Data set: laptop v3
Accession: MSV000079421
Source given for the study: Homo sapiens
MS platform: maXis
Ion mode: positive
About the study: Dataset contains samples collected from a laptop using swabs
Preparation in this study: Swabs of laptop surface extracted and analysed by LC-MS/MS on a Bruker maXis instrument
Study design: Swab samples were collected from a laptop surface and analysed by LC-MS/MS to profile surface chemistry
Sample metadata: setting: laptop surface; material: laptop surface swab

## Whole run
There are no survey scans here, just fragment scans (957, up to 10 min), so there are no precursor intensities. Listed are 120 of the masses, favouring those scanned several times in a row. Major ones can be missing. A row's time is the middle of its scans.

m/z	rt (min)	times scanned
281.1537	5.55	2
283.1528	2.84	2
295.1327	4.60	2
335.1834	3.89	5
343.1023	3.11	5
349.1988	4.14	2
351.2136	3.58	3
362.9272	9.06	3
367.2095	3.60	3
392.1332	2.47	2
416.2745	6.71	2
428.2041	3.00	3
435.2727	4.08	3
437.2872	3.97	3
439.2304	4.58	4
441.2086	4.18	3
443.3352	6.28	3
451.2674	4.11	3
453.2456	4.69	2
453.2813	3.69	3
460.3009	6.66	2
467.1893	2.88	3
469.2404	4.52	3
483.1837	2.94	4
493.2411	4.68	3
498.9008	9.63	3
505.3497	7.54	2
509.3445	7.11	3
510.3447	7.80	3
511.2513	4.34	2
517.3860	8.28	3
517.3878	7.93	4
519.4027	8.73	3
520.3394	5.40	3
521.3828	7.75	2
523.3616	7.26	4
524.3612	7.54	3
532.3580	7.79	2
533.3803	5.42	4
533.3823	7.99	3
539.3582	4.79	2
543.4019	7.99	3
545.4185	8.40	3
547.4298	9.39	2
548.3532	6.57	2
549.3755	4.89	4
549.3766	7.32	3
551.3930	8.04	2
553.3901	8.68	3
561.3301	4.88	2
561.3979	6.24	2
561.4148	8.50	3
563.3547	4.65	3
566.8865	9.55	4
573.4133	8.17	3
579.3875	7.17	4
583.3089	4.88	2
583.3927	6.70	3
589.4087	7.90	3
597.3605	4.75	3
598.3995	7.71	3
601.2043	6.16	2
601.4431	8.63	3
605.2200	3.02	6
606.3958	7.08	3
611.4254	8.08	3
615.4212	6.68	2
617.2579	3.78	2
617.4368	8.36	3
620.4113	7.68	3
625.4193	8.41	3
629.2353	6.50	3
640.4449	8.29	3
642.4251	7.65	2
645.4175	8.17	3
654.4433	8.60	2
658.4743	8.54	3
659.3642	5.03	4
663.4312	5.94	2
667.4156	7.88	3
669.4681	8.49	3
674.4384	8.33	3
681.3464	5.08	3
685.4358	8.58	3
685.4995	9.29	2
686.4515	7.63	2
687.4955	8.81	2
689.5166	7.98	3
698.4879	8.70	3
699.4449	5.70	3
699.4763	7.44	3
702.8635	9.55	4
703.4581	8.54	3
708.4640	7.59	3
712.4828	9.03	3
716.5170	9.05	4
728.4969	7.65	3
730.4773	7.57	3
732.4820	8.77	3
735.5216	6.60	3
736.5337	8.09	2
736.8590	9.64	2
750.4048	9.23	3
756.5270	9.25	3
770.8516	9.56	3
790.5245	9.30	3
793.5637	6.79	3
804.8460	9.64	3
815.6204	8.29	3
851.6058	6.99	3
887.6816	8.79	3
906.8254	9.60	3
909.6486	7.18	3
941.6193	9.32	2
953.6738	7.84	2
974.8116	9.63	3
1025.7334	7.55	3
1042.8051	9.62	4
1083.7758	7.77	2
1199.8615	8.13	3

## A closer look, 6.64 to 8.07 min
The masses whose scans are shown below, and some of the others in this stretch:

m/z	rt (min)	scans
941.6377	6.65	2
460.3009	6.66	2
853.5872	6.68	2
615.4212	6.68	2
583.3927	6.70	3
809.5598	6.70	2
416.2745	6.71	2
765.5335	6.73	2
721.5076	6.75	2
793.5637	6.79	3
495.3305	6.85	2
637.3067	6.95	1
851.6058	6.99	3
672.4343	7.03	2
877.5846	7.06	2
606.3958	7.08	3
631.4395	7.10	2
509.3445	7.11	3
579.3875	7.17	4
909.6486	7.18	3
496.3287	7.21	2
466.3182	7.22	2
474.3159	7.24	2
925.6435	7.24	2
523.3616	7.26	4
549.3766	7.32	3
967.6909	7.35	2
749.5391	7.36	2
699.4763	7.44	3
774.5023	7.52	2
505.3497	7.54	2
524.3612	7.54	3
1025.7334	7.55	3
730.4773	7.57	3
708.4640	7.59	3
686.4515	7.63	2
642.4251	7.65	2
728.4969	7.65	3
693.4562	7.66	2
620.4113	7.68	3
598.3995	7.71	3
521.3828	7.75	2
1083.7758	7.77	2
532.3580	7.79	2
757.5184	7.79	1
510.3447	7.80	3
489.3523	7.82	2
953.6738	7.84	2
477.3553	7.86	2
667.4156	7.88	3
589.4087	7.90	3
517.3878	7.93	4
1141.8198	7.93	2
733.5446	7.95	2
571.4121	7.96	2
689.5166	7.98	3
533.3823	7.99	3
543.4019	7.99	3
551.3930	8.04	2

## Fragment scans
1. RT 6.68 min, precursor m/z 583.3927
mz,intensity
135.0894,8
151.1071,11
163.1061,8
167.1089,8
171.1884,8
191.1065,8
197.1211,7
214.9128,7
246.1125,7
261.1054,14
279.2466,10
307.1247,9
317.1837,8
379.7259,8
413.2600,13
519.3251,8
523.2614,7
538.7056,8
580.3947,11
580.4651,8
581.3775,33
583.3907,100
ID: Fragments with one fitting formula: 151.1071 C5H15N2O3+.

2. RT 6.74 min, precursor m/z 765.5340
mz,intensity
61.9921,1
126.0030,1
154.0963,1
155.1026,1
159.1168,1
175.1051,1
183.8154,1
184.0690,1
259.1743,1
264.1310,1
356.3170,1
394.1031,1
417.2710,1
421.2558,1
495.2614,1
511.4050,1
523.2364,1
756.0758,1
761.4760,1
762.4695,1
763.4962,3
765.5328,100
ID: Fragments with one fitting formula: 159.1168 C12H15+.

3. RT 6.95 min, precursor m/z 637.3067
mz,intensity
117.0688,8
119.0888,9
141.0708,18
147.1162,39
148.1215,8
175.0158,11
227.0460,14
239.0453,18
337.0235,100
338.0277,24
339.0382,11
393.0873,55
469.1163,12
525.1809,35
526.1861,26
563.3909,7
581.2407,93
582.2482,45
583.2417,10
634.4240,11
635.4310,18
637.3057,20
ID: Ion formula probably C33H51O8P2+.
Chance of each structure for C33H50O8P2 [M+H]+:
  CC(C)(C)c1ccc(OP2(=O)OCC3(CO2)COP(=O)(Oc2ccc(C(C)(C)C)cc2C(C)(C)C)OC3)c(C(C)(C)C)c1 47%
  other 53%
Peak assignments:
  637.3057 = C33H51O8P2+ precursor
  582.2482 = C29H44O8P2+•
  581.2407 = C29H43O8P2+
  526.1861 = C25H36O8P2+•
  525.1809 = C25H35O8P2+
  469.1163 = C21H27O8P2+
  393.0873 = C15H23O8P2+
  339.0382 = C11H17O8P2+
  337.0235 = C11H15O8P2+
  227.0460 = C10H12O4P+
  175.0158 = C6H8O4P+
  147.1162 = C11H15+
  141.0708 = C11H9+
  117.0688 = C9H9+

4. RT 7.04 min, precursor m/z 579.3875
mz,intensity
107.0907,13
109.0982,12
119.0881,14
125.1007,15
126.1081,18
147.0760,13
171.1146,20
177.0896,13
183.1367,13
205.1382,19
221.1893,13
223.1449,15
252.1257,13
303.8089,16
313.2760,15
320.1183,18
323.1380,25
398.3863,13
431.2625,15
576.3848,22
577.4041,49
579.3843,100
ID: Fragments with one fitting formula: 147.0760 C5H11N2O3+.

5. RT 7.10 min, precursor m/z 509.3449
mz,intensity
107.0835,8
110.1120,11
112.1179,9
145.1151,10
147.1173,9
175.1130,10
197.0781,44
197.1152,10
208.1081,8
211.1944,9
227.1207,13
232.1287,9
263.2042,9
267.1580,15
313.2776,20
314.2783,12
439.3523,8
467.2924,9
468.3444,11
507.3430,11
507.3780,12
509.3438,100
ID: Fragments with one fitting formula: 147.1173 C11H15+.

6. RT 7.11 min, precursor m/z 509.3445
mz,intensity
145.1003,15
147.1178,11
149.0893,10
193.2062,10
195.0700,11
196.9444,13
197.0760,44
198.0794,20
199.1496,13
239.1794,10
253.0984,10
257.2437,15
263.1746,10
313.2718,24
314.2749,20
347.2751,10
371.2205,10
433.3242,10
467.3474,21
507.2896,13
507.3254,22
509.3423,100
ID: Fragments with one fitting formula: 147.1178 C11H15+, 145.1003 C11H13+.

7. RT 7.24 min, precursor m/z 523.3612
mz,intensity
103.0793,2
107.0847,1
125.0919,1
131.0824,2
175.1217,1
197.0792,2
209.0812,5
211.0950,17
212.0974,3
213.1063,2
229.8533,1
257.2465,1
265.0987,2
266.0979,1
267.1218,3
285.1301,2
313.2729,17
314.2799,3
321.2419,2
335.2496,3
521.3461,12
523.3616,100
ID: Ion formula probably C28H52NaO7+.
Peak assignments:
  523.3616 = C28H52NaO7+ precursor
  313.2729 = C19H37O3+
  285.1301 = C12H22NaO6+
  257.2465 = C16H33O2+
  209.0812 = C11H13O4+
  197.0792 = C8H14NaO4+
  107.0847 = C8H11+

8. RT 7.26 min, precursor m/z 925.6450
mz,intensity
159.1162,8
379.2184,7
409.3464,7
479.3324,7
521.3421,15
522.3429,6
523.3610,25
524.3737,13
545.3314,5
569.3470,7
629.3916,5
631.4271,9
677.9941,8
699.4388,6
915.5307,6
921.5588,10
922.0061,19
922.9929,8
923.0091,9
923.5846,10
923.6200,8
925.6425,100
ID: Fragments with one fitting formula: 159.1162 C12H15+.

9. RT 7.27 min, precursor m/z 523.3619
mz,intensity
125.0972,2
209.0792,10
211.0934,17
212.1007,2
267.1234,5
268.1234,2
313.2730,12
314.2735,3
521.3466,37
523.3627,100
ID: Ion formula C28H52NaO7+; adduct and structure open. Likely class: Glycerolipids.
Peak assignments:
  523.3627 = C28H52NaO7+ precursor
  313.2730 = C19H37O3+
  267.1234 = C14H19O5+
  211.0934 = C9H16NaO4+
  209.0792 = C9H14NaO4+

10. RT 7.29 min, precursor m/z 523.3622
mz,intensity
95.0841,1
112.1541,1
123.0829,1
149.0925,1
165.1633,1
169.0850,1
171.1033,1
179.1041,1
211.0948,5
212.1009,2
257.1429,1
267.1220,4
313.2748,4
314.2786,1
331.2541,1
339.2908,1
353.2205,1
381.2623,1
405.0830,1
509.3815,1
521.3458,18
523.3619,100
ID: Ion formula probably C28H52NaO7+. A better scan would help confirm this.

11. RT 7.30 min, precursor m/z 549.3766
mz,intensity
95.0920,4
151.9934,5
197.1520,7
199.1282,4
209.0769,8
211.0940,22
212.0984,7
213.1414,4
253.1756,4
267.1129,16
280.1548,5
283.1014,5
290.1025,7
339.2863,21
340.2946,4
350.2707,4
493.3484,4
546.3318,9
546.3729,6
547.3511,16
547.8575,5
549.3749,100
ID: No confident match or formula.

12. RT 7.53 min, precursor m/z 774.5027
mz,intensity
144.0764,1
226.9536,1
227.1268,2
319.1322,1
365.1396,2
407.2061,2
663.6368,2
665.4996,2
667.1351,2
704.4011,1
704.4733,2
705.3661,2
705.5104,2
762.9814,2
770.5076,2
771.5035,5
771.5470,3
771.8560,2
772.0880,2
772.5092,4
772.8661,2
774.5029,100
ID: Ion formula probably C44H73NO8P+. A better scan would help confirm this.

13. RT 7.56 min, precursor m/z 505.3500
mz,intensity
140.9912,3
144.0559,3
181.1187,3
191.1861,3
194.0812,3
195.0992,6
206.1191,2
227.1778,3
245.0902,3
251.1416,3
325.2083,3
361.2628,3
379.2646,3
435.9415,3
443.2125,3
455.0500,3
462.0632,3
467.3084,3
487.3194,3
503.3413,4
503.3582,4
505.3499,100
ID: Ion formula probably C30H49O6+. A better scan would help confirm this.

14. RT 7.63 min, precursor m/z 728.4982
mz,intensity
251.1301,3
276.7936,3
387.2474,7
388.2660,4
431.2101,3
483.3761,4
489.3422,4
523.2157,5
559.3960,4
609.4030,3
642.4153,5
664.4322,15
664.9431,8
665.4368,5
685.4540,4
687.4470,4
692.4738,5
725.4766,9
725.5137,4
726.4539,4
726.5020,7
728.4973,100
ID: Losses from the precursor: 2 H2O to 692.4738.

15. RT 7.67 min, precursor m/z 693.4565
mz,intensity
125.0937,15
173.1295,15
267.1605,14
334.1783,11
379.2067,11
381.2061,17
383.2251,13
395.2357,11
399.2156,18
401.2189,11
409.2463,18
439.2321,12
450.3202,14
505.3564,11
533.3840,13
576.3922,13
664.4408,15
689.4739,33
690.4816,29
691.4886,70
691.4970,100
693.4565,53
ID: Ion formula C37H66NaO10+; adduct and structure open. A better scan would help confirm this.

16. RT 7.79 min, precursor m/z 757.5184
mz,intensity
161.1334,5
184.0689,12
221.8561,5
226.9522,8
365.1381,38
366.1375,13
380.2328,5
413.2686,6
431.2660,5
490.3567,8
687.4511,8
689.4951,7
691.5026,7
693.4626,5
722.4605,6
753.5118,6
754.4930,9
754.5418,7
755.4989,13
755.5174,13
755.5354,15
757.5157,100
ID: Fragments with one fitting formula: 161.1334 C12H17+.

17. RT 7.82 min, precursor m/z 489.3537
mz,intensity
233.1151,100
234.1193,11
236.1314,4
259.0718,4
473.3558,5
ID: Ion formula probably C30H49O5+. A better scan would help confirm this.

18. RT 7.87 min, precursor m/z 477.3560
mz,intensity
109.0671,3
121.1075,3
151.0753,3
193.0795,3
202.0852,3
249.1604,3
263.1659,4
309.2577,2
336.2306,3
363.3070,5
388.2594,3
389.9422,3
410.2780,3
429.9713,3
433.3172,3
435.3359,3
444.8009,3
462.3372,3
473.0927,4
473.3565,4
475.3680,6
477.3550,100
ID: Ion formula probably C29H49O5+. A better scan would help confirm this.

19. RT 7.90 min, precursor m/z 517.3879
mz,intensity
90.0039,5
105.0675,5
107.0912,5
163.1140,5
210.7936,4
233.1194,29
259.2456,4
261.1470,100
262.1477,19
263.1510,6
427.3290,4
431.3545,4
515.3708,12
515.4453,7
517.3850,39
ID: Ion formula probably C32H53O5+.
Peak assignments:
  517.3850 = C32H53O5+ precursor
  431.3545 = C28H47O3+
  261.1470 = C16H21O3+

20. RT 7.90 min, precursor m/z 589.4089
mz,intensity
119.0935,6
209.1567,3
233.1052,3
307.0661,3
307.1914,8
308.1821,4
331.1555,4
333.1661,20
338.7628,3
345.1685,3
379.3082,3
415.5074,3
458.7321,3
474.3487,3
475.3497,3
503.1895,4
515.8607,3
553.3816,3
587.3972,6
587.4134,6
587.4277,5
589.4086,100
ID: Ion formula probably C35H57O7+.

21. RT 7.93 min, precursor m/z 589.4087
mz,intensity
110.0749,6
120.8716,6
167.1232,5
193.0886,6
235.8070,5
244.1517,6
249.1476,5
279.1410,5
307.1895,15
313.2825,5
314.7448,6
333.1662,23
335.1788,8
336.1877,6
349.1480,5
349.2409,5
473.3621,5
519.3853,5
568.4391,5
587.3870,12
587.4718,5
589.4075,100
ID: Ion formula probably C35H57O7+. A better scan would help confirm this.

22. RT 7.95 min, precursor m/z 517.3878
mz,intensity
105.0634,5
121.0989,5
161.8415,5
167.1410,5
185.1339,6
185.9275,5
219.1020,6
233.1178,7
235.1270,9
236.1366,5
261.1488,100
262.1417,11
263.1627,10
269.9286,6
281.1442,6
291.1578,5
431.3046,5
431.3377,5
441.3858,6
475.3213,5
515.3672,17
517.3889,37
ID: Ion formula probably C32H53O5+.
Peak assignments:
  517.3889 = C32H53O5+ precursor
  291.1578 = C17H23O4+
  263.1627 = C16H23O3+
  261.1488 = C16H21O3+
  233.1178 = C14H17O3+
  219.1020 = C13H15O3+

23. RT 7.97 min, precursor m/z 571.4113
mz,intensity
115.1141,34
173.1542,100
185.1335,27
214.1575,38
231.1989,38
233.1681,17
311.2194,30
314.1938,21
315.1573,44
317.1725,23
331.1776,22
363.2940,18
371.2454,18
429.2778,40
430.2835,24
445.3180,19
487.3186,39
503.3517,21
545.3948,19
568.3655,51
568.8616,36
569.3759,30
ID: Fragments with one fitting formula: 173.1542 C10H21O2+.

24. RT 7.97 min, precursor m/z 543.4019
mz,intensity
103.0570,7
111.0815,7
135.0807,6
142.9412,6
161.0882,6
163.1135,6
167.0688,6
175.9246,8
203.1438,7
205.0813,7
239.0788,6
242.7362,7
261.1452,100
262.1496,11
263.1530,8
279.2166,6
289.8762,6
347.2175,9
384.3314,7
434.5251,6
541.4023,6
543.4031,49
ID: Fragments with one fitting formula: 135.0807 C9H11O+.

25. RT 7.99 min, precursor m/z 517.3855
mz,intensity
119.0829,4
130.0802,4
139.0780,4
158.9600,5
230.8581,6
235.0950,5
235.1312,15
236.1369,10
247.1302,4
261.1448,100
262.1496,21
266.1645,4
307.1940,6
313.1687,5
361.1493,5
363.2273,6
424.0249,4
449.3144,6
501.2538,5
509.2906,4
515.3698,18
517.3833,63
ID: Likely formula C30H54O5 ([M+Na]+, ion C30H54NaO5+). A better scan would help confirm this.
Peak assignments:
  517.3833 = C30H54NaO5+ precursor
  261.1448 = C14H22NaO3+
  247.1302 = C13H20NaO3+

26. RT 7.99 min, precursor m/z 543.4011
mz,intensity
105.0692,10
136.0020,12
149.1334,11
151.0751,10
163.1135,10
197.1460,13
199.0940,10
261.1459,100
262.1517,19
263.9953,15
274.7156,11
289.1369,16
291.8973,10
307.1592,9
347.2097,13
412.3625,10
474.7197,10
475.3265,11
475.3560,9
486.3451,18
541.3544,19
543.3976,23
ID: Fragments with one fitting formula: 149.1334 C11H17+, 105.0692 C8H9+.

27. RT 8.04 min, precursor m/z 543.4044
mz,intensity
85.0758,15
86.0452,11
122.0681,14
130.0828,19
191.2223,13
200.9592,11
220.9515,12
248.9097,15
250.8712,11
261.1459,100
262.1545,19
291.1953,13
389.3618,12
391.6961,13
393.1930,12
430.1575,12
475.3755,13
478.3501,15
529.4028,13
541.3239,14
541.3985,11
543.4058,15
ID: Ion formula probably C34H55O5+. Some main peaks are unassigned, so the spectrum may be mixed.

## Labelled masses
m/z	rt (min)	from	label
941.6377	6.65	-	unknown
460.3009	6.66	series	likely a PEG-type polymer or detergent, one of a series with steps of C2H4O
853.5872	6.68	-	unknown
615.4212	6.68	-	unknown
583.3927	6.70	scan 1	unknown
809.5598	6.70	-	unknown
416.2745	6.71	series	likely a PEG-type polymer or detergent, one of a series with steps of C2H4O
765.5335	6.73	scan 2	unknown
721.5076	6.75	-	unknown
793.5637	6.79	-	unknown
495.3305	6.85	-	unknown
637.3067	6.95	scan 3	tentatively C33H51O8P2+
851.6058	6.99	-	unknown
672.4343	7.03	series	likely a PEG-type polymer or detergent, one of a series with steps of C2H4O
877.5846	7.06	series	likely a PEG-type polymer or detergent, one of a series with steps of C2H4O
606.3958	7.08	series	likely a PEG-type polymer or detergent, one of a series with steps of C2H4O
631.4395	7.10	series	likely a PEG-type polymer or detergent, one of a series with steps of C2H4O
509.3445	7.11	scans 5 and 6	unknown
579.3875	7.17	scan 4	unknown
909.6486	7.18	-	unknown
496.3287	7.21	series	likely a PEG-type polymer or detergent, one of a series with steps of C2H4O
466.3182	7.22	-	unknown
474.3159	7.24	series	likely a PEG-type polymer or detergent, one of a series with steps of C2H4O
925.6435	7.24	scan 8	unknown
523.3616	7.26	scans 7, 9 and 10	tentatively C28H52NaO7+
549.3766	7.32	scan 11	unknown
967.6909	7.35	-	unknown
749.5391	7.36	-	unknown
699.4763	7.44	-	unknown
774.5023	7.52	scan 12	tentatively C44H73NO8P+, in a PEG-type series, so probably a contaminant
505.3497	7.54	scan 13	tentatively C30H49O6+
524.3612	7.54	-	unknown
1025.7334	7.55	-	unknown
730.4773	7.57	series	likely a PEG-type polymer or detergent, one of a series with steps of C2H4O
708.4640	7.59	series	likely a PEG-type polymer or detergent, one of a series with steps of C2H4O
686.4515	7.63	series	likely a PEG-type polymer or detergent, one of a series with steps of C2H4O
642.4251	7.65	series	likely a PEG-type polymer or detergent, one of a series with steps of C2H4O
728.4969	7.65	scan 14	unknown
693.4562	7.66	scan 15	probably C37H66NaO10+
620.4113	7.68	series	likely a PEG-type polymer or detergent, one of a series with steps of C2H4O
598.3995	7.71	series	likely a PEG-type polymer or detergent, one of a series with steps of C2H4O
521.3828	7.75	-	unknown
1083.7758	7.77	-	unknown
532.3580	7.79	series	likely a PEG-type polymer or detergent, one of a series with steps of C2H4O
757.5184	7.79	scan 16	unknown
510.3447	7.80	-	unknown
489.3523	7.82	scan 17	tentatively C30H49O5+
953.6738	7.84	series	likely a PEG-type polymer or detergent, one of a series with steps of C2H4O
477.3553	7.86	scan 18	tentatively C29H49O5+
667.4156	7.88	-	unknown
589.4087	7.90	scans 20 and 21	tentatively C35H57O7+
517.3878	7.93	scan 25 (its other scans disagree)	probably C30H54O5 [M+Na]+
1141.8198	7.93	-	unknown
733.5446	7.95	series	likely a PEG-type polymer or detergent, one of a series with steps of C2H4O
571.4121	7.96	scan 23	unknown
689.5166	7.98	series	likely a PEG-type polymer or detergent, one of a series with steps of C2H4O
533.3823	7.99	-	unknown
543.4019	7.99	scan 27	tentatively C34H55O5+ (the spectrum may be mixed)
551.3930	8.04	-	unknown